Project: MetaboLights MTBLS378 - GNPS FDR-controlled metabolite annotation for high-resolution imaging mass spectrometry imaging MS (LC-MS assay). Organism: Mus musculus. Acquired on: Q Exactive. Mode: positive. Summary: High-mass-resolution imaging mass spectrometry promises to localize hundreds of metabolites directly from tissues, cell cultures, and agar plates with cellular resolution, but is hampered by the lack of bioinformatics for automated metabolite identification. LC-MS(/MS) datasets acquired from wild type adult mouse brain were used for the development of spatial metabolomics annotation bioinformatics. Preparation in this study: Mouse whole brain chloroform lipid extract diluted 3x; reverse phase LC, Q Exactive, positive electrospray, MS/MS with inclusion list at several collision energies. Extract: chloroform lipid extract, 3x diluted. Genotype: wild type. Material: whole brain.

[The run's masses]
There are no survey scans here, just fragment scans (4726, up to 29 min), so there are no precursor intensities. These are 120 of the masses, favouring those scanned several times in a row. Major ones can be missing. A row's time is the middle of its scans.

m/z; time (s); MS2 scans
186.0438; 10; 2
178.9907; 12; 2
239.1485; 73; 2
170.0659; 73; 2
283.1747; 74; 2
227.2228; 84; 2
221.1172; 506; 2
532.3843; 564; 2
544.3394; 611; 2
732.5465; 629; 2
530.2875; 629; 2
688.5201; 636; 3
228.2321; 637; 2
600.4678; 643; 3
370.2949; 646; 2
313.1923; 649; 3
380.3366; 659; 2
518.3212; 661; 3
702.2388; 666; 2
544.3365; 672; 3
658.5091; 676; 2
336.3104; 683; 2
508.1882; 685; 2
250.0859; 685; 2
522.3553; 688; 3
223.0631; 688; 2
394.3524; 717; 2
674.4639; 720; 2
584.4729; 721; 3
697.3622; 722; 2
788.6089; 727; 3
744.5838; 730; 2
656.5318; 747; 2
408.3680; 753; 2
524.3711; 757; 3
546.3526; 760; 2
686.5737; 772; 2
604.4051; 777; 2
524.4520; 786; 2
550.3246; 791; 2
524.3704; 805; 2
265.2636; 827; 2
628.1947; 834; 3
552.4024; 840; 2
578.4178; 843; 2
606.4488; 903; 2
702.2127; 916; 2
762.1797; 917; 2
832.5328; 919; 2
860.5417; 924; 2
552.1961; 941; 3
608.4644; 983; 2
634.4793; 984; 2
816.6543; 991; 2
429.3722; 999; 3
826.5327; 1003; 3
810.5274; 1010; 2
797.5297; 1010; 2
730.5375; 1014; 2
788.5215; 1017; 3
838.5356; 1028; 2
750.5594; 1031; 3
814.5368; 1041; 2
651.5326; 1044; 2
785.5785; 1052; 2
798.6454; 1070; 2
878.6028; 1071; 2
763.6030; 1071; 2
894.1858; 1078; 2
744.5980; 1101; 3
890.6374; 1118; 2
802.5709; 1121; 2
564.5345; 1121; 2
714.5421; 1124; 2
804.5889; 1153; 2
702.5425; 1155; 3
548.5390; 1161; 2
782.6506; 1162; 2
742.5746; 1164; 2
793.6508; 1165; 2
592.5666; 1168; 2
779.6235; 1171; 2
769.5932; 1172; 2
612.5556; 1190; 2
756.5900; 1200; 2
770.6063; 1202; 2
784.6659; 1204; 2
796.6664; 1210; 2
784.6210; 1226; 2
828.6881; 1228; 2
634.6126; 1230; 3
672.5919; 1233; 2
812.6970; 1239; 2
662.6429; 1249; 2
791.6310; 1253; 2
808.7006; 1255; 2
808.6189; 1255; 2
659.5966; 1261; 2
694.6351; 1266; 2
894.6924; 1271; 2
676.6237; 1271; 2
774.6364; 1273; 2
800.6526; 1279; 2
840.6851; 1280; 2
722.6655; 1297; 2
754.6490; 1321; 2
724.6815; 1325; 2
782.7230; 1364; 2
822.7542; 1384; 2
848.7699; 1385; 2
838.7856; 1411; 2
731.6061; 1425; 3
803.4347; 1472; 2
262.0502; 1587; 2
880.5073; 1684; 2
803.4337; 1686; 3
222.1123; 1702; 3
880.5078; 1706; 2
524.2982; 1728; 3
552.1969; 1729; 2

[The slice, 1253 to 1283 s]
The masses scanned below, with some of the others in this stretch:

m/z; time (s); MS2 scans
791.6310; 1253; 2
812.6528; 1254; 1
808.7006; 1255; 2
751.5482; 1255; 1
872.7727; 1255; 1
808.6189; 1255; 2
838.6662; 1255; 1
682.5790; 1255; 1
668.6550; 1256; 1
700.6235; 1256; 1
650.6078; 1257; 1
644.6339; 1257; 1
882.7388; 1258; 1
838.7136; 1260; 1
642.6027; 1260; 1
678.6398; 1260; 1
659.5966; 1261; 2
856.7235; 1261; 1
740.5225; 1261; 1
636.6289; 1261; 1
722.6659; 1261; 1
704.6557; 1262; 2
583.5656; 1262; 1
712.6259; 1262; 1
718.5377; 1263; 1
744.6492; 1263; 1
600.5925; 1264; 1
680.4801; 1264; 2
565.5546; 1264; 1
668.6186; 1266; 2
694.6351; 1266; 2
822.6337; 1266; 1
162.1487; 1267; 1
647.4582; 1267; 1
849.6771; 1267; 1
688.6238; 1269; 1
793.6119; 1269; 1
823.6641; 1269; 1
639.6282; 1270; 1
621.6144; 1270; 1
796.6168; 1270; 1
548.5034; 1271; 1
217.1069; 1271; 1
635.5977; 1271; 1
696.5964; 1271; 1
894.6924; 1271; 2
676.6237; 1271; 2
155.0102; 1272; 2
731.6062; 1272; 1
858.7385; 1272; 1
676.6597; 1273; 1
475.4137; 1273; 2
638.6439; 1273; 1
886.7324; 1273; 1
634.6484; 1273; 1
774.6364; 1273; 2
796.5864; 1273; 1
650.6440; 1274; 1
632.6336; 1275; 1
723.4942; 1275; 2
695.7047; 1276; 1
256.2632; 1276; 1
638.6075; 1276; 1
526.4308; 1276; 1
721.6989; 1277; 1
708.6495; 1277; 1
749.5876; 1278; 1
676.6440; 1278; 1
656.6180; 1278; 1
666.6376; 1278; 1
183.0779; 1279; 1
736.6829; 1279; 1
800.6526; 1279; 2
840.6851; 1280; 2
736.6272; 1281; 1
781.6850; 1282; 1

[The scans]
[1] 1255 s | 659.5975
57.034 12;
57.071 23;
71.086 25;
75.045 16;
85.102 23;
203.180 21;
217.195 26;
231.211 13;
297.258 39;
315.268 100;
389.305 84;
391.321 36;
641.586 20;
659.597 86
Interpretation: Composition C43H79O4+; not identified further. Estimated probability 1.00. Class: Glycerolipids.
Assigned peaks:
  m/z 659.597 C43H79O4+ precursor
  m/z 641.586 C43H77O3+ (H2O lost)
  m/z 391.321 C25H43O3+
  m/z 389.305 C25H41O3+
  m/z 315.268 C22H35O+
  m/z 297.258 C22H33+
  m/z 231.211 C17H27+
  m/z 217.195 C16H25+
  m/z 203.180 C15H23+
  m/z 85.102 C6H13+
  m/z 75.045 C3H7O2+
  m/z 71.086 C5H11+
  m/z 57.071 C4H9+
  m/z 57.034 C3H5O+

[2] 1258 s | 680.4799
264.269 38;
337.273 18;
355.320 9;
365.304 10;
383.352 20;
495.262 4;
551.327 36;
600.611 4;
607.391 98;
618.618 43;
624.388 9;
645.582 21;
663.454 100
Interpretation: Ion formula probably C42H67NO4P+. Estimated probability 0.55.
Assigned peaks:
  m/z 663.454 C42H64O4P+ (NH3 lost)
  m/z 607.391 C38H56O4P+ (C4H11N lost)
  m/z 551.327 C34H48O4P+
  m/z 264.269 C18H34N+

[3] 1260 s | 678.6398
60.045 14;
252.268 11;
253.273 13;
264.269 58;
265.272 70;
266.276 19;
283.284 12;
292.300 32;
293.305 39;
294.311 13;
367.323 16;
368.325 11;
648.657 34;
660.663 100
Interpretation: Ion formula probably C43H84NO4+. Much of the strong signal is not assigned to this ion.

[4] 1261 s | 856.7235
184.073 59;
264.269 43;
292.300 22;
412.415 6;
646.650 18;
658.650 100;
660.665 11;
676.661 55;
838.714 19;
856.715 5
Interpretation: Mass differences fit H2O to 838.714, C6H12O6 to 676.661.

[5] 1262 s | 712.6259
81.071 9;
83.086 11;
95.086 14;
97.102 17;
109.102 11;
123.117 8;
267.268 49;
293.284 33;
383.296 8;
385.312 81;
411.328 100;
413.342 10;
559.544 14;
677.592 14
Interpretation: Small ions: 123.117 C9H15+, 109.102 C8H13+, 97.102 C7H13+, 95.086 C7H11+, 83.086 C6H11+, 81.071 C6H9+.

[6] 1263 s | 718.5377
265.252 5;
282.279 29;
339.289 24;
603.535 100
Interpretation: Composition C39H77NO8P+; not identified further. Estimated probability 0.98.
Assigned peaks:
  m/z 339.289 C21H39O3+
  m/z 282.279 C18H36NO+
  m/z 265.252 C18H33O+

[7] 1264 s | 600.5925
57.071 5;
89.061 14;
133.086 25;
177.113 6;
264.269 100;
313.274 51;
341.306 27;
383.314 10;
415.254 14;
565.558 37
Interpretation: Composition C37H78NO4+; not identified further. A better scan would help confirm this. Estimated probability 0.97.
Assigned peaks:
  m/z 313.274 C19H37O3+
  m/z 264.269 C18H34N+

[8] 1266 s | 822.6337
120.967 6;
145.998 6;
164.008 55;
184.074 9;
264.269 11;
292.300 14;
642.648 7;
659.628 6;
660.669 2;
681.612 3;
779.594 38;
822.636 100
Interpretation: Ion formula probably C46H90NNaO7P+.
Assigned peaks:
  m/z 822.636 C46H90NNaO7P+ precursor
  m/z 779.594 C44H85NaO7P+ (C2H5N lost)
  m/z 292.300 C20H38N+
  m/z 264.269 C18H34N+
  m/z 164.008 C2H8NNaO4P+
  m/z 145.998 C2H6NNaO3P+

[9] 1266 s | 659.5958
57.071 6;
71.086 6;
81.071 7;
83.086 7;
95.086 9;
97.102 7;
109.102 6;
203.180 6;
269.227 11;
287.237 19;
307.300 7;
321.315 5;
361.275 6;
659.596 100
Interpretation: Ion formula probably C43H79O4+. Estimated probability 0.74.
Assigned peaks:
  m/z 659.596 C43H79O4+ precursor
  m/z 361.275 C23H37O3+
  m/z 321.315 C22H41O+
  m/z 307.300 C21H39O+
  m/z 287.237 C20H31O+
  m/z 269.227 C20H29+
  m/z 203.180 C15H23+
  m/z 109.102 C8H13+
  m/z 97.102 C7H13+
  m/z 95.086 C7H11+
  m/z 83.086 C6H11+
  m/z 81.071 C6H9+
  m/z 71.086 C5H11+
  m/z 57.071 C4H9+

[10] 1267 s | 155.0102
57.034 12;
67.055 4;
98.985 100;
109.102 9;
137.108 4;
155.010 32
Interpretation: Composition C3H8O5P+; not identified further. Estimated probability 0.99.
Assigned peaks:
  m/z 155.010 C3H8O5P+ precursor
  m/z 98.985 H4O4P+ (C3H4O lost)
  m/z 57.034 C3H5O+ (H3PO4 lost)

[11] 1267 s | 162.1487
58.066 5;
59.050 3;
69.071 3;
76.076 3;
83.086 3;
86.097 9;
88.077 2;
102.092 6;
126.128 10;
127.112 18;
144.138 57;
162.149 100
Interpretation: Composition C8H20NO2+; not identified further. Estimated probability 0.99.
Assigned peaks:
  m/z 162.149 C8H20NO2+ precursor
  m/z 144.138 C8H18NO+ (H2O lost)
  m/z 127.112 C8H15O+ (H2O + NH3 lost)
  m/z 126.128 C8H16N+ (2 H2O lost)
  m/z 102.092 C5H12NO+ (C3H8O lost)
  m/z 88.077 C4H10NO+ (C4H10O lost)
  m/z 86.097 C5H12N+ (C3H8O2 lost)
  m/z 83.086 C6H11+
  m/z 76.076 C3H10NO+ (C5H10O lost)
  m/z 69.071 C5H9+

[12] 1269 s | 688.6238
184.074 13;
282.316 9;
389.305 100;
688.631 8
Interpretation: Ion formula probably C42H83NNaO4+. This ion alone may not settle the call.

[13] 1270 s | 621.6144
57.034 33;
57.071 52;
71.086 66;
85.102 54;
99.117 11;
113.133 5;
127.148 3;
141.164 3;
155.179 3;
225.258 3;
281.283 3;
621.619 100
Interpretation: Ion formula probably C41H81O3+. This ion alone may not settle the call. Estimated probability 0.74.
Assigned peaks:
  m/z 621.619 C41H81O3+ precursor
  m/z 281.283 C19H37O+
  m/z 225.258 C16H33+
  m/z 155.179 C11H23+
  m/z 141.164 C10H21+
  m/z 127.148 C9H19+
  m/z 113.133 C8H17+
  m/z 99.117 C7H15+
  m/z 85.102 C6H13+
  m/z 71.086 C5H11+
  m/z 57.071 C4H9+
  m/z 57.034 C3H5O+

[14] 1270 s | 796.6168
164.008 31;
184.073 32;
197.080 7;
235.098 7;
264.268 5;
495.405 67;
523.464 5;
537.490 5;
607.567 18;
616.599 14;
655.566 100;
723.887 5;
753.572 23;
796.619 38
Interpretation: A weak lead: PC O-36:1, C44H88NO7P, [M+Na]+. This ion alone may not settle the call. Estimated probability 0.61.
Assigned peaks:
  m/z 796.619 C44H88NNaO7P+ precursor
  m/z 616.599 C39H79NNaO2+
  m/z 607.567 C39H75O4+
  m/z 537.490 C34H65O4+
  m/z 264.268 C18H34N+
  m/z 197.080 C10H13O4+
  m/z 164.008 C2H8NNaO4P+

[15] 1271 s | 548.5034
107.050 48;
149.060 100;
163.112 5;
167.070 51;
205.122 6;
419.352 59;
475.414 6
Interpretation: Likely Irganox 1076, CCCCCCCCCCCCCCCCCCOC(=O)CCc1cc(C(C)(C)C)c(O)c(C(C)(C)C)c1 or a close isomer (C35H62O3, [M+NH4]+). Estimated probability 0.73.
Assigned peaks:
  m/z 475.414 C31H55O3+ (C4H11N lost)
  m/z 419.352 C27H47O3+
  m/z 205.122 C13H17O2+
  m/z 167.070 C9H11O3+
  m/z 163.112 C11H15O+
  m/z 149.060 C9H9O2+
  m/z 107.050 C7H7O+

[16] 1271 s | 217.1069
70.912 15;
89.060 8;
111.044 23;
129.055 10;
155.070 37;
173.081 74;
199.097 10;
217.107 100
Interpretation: [M+H]+ of C10H16O5; best candidate, uncertain: Lactone G (AA-DEG), O=C1CCCCC(=O)OCCOCCO1. A better scan would help confirm this. Estimated probability 0.58.
Ranked candidates for C10H16O5 [M+H]+:
  Lactone G (AA-DEG), O=C1CCCCC(=O)OCCOCCO1, p=58%
  something else, p=42%
Assigned peaks:
  m/z 217.107 C10H17O5+ precursor
  m/z 199.097 C10H15O4+ (H2O lost)
  m/z 173.081 C8H13O4+ (C2H4O lost)
  m/z 155.070 C8H11O3+ (C2H6O2 lost)
  m/z 129.055 C6H9O3+ (C4H8O2 lost)
  m/z 111.044 C6H7O2+
  m/z 89.060 C4H9O2+

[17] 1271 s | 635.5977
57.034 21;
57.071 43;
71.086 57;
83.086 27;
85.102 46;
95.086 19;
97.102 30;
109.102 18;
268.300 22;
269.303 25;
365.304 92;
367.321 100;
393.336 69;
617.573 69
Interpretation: Ion formula probably C41H79O4+. Estimated probability 0.58.
Assigned peaks:
  m/z 393.336 C25H45O3+
  m/z 367.321 C23H43O3+
  m/z 365.304 C23H41O3+
  m/z 109.102 C8H13+
  m/z 97.102 C7H13+
  m/z 95.086 C7H11+
  m/z 85.102 C6H13+
  m/z 83.086 C6H11+
  m/z 71.086 C5H11+
  m/z 57.071 C4H9+
  m/z 57.034 C3H5O+

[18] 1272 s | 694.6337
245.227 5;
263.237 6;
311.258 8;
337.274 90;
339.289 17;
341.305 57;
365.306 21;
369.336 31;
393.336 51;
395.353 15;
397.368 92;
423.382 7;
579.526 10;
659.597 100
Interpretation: [M+NH4]+ of DG 40:2, C43H80O5 (rule-based lipid annotation).
Assigned peaks:
  m/z 659.597 C43H79O4+ (H2O + NH3 lost)
  m/z 423.382 C27H51O3+
  m/z 397.368 C25H49O3+
  m/z 395.353 C25H47O3+
  m/z 393.336 C25H45O3+
  m/z 369.336 C23H45O3+
  m/z 365.306 C23H41O3+
  m/z 341.305 C21H41O3+
  m/z 339.289 C21H39O3+
  m/z 337.274 C21H37O3+
  m/z 311.258 C19H35O3+
  m/z 263.237 C18H31O+
  m/z 245.227 C18H29+

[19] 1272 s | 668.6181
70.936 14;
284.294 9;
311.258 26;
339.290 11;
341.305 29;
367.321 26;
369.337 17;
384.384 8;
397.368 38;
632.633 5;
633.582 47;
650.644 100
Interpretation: Lipid: DG 38:1 (C41H78O5, [M+NH4]+).
Assigned peaks:
  m/z 633.582 C41H77O4+ (H2O + NH3 lost)
  m/z 397.368 C25H49O3+
  m/z 384.384 C24H50NO2+
  m/z 369.337 C23H45O3+
  m/z 367.321 C23H43O3+
  m/z 341.305 C21H41O3+
  m/z 339.290 C21H39O3+
  m/z 311.258 C19H35O3+
  m/z 284.294 C18H38NO+

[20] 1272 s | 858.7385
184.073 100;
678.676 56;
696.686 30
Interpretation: Mass differences fit C6H10O5 to 696.686, C6H12O6 to 678.676.

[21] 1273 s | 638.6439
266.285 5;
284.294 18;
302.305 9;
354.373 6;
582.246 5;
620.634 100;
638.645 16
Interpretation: Probably Cer 41:0;O2, C41H83NO3, as [M+H]+. Estimated probability 0.81.
Assigned peaks:
  m/z 638.645 C41H84NO3+ precursor
  m/z 620.634 C41H82NO2+ (H2O lost)
  m/z 354.373 C23H48NO+
  m/z 302.305 C18H40NO2+
  m/z 284.294 C18H38NO+
  m/z 266.285 C18H36N+

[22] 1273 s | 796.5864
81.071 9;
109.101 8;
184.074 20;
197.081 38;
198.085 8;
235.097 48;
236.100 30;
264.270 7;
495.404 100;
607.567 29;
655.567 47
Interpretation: Ion formula probably C45H83NO8P+. Estimated probability 0.88.
Assigned peaks:
  m/z 655.567 C43H75O4+
  m/z 607.567 C39H75O4+
  m/z 495.404 C30H55O5+
  m/z 264.270 C18H34N+
  m/z 235.097 C13H15O4+
  m/z 197.081 C10H13O4+
  m/z 109.101 C8H13+
  m/z 81.071 C6H9+

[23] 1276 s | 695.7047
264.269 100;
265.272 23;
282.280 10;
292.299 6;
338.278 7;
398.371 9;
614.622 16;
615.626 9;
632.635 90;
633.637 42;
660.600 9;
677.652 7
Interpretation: A weak lead: Cer 44:1;O2, C44H87NO3, [M+NH4]+. A better scan would help confirm this. Estimated probability 0.58.
Assigned peaks:
  m/z 632.635 C42H82NO2+
  m/z 614.622 C42H80NO+
  m/z 292.299 C20H38N+
  m/z 282.280 C18H36NO+
  m/z 264.269 C18H34N+

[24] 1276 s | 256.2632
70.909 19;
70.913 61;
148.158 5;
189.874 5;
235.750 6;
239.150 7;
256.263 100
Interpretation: Ion formula probably C16H34NO+. Possibly formed in the source.

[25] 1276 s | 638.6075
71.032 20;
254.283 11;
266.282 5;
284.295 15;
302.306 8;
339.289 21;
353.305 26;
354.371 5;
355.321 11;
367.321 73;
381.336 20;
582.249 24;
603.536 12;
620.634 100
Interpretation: Ion formula probably C40H80NO4+.

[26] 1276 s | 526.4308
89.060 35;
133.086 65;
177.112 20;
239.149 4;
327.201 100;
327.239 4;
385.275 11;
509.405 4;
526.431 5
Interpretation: Likely formula C27H56O8 ([M+NH4]+, ion C27H60NO8+). Estimated probability 0.89. Class: Organooxygen compounds.
Assigned peaks:
  m/z 526.431 C27H60NO8+ precursor
  m/z 509.405 C27H57O8+ (NH3 lost)
  m/z 327.201 C14H31O8+
  m/z 239.149 C10H23O6+

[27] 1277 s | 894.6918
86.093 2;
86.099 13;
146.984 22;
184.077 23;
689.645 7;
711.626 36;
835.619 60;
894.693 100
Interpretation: Probably PC 42:1, C50H98NO8P, as [M+Na]+. This ion alone may not settle the call. Estimated probability 0.89.
Assigned peaks:
  m/z 894.693 C50H98NNaO8P+ precursor
  m/z 835.619 C47H89NaO8P+ (C3H9N lost)
  m/z 146.984 C4H4O4P+

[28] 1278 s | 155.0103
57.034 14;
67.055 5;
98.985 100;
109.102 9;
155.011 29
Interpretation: Composition C3H8O5P+; not identified further. Estimated probability 0.99.
Assigned peaks:
  m/z 155.011 C3H8O5P+ precursor
  m/z 98.985 H4O4P+ (C3H4O lost)
  m/z 57.034 C3H5O+ (H3PO4 lost)

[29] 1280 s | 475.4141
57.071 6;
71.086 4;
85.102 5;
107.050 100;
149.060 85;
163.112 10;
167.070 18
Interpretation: Likely octadecyl 3-(3-tert-butyl-4-hydroxyphenyl)propanoate, CCCCCCCCCCCCCCCCCCOC(=O)CCc1ccc(O)c(C(C)(C)C)c1 or a close isomer (C31H54O3, [M+H]+). Estimated probability 0.71.
Assigned peaks:
  m/z 167.070 C9H11O3+
  m/z 163.112 C11H15O+
  m/z 149.060 C9H9O2+
  m/z 107.050 C7H7O+
  m/z 85.102 C6H13+
  m/z 71.086 C5H11+
  m/z 57.071 C4H9+

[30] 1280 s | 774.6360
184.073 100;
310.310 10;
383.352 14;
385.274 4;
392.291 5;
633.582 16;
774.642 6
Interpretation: Elutes with scan 14, and the two masses fit one molecule, C44H88NO7P, as [M+Na]+ there and [M+H]+ here. ether phosphatidylcholine; PC O-36:1; C44H88NO7P; [M+H]+.
Assigned peaks:
  m/z 774.642 C44H89NO7P+ precursor
  m/z 633.582 C41H77O4+
  m/z 392.291 C20H43NO4P+
  m/z 385.274 C25H37O3+
  m/z 383.352 C24H47O3+
  m/z 310.310 C20H40NO+

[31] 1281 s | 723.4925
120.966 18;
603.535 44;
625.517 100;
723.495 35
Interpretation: Likely formula C39H73O8P ([M+Na]+, ion C39H73NaO8P+). Estimated probability 0.97.
Assigned peaks:
  m/z 723.495 C39H73NaO8P+ precursor
  m/z 625.517 C39H70NaO4+ (H3PO4 lost)
  m/z 603.535 C37H72NaO4+

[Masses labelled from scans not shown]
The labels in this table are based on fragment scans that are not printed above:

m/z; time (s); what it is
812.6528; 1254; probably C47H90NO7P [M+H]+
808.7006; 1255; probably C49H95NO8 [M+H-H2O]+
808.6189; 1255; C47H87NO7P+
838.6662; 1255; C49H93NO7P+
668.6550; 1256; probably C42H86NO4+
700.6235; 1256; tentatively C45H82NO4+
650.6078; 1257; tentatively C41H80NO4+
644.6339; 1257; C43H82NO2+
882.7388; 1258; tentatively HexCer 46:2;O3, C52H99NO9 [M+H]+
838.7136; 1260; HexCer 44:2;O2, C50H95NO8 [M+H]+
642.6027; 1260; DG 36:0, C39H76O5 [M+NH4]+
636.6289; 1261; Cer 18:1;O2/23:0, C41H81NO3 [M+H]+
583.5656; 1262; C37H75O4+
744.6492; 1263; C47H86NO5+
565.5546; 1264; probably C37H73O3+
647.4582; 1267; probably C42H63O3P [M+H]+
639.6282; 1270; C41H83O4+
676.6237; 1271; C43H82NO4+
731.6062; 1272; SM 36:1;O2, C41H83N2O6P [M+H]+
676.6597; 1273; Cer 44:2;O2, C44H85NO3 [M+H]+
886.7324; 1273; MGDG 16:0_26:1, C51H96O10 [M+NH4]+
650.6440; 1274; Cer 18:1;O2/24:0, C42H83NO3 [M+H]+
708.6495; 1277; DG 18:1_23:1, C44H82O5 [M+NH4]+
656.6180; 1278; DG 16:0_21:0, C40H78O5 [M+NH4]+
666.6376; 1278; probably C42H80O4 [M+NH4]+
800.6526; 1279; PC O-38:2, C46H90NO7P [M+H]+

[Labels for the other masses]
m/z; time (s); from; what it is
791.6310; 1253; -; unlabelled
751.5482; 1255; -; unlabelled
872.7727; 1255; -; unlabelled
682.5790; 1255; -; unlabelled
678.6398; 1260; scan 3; tentatively C43H84NO4+ (the spectrum may be mixed)
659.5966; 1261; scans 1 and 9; C43H79O4+
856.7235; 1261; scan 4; unlabelled
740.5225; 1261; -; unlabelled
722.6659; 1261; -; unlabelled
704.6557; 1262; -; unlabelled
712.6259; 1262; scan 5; unlabelled
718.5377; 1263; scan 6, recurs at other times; C39H77NO8P+ (perhaps background, or a peak's tail)
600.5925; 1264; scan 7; probably C37H78NO4+
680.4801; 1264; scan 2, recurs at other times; tentatively C42H67NO4P+ (perhaps background, or a peak's tail)
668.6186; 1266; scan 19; DG 38:1, C41H78O5 [M+NH4]+
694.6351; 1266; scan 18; DG 40:2, C43H80O5 [M+NH4]+
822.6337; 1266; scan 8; tentatively C46H90NNaO7P+
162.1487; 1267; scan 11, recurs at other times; C8H20NO2+ (perhaps background, or a peak's tail)
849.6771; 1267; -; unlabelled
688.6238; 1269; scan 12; tentatively C42H83NNaO4+
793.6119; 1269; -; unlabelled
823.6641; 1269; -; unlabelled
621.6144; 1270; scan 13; tentatively C41H81O3+
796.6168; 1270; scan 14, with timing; probably [M+Na]+ of the molecule that gives 774.6364 (PC O-36:1)
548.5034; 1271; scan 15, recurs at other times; likely Irganox 1076 or an isomer, C35H62O3 [M+NH4]+, usually a lab contaminant (perhaps background, or a peak's tail)
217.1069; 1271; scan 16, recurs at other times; tentatively Lactone G (AA-DEG), C10H16O5 [M+H]+, usually a lab contaminant (perhaps background, or a peak's tail)
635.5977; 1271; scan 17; tentatively C41H79O4+
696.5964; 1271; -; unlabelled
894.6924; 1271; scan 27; likely PC 42:1, C50H98NO8P [M+Na]+
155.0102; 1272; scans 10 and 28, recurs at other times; C3H8O5P+ (perhaps background, or a peak's tail)
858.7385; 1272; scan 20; unlabelled
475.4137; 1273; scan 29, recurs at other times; likely octadecyl 3-(3-tert-butyl-4-hydroxyphenyl)propanoate or an isomer, C31H54O3 [M+H]+, usually a lab contaminant (perhaps background, or a peak's tail)
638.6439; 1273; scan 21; likely Cer 41:0;O2, C41H83NO3 [M+H]+
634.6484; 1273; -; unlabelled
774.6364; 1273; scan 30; PC O-36:1, C44H88NO7P [M+H]+
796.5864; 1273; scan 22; tentatively C45H83NO8P+
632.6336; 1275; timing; probably [M+H-H2O]+ of the molecule that gives 650.6440 (Cer 18:1;O2/24:0)
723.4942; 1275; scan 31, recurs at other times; probably C39H73O8P [M+Na]+ (perhaps background, or a peak's tail)
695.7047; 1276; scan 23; tentatively Cer 44:1;O2, C44H87NO3 [M+NH4]+
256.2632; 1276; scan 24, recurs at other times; tentatively C16H34NO+ (perhaps background, or a peak's tail)
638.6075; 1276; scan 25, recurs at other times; tentatively C40H80NO4+ (perhaps background, or a peak's tail)
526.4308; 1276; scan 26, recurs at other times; probably C27H56O8 [M+NH4]+ (perhaps background, or a peak's tail)
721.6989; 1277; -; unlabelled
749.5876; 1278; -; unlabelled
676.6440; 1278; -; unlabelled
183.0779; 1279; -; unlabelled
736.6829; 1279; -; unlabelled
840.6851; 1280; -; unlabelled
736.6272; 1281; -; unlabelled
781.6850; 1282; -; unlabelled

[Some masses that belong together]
- At 1273 s, 2 masses probably come from one molecule, PC O-36:1 (C44H88NO7P): 774.6364 [M+H]+ and 796.6168 [M+Na]+.
- At 1274 s, 2 masses probably come from one molecule, Cer 18:1;O2/24:0 (C42H83NO3): 650.6440 [M+H]+ and 632.6336 [M+H-H2O]+.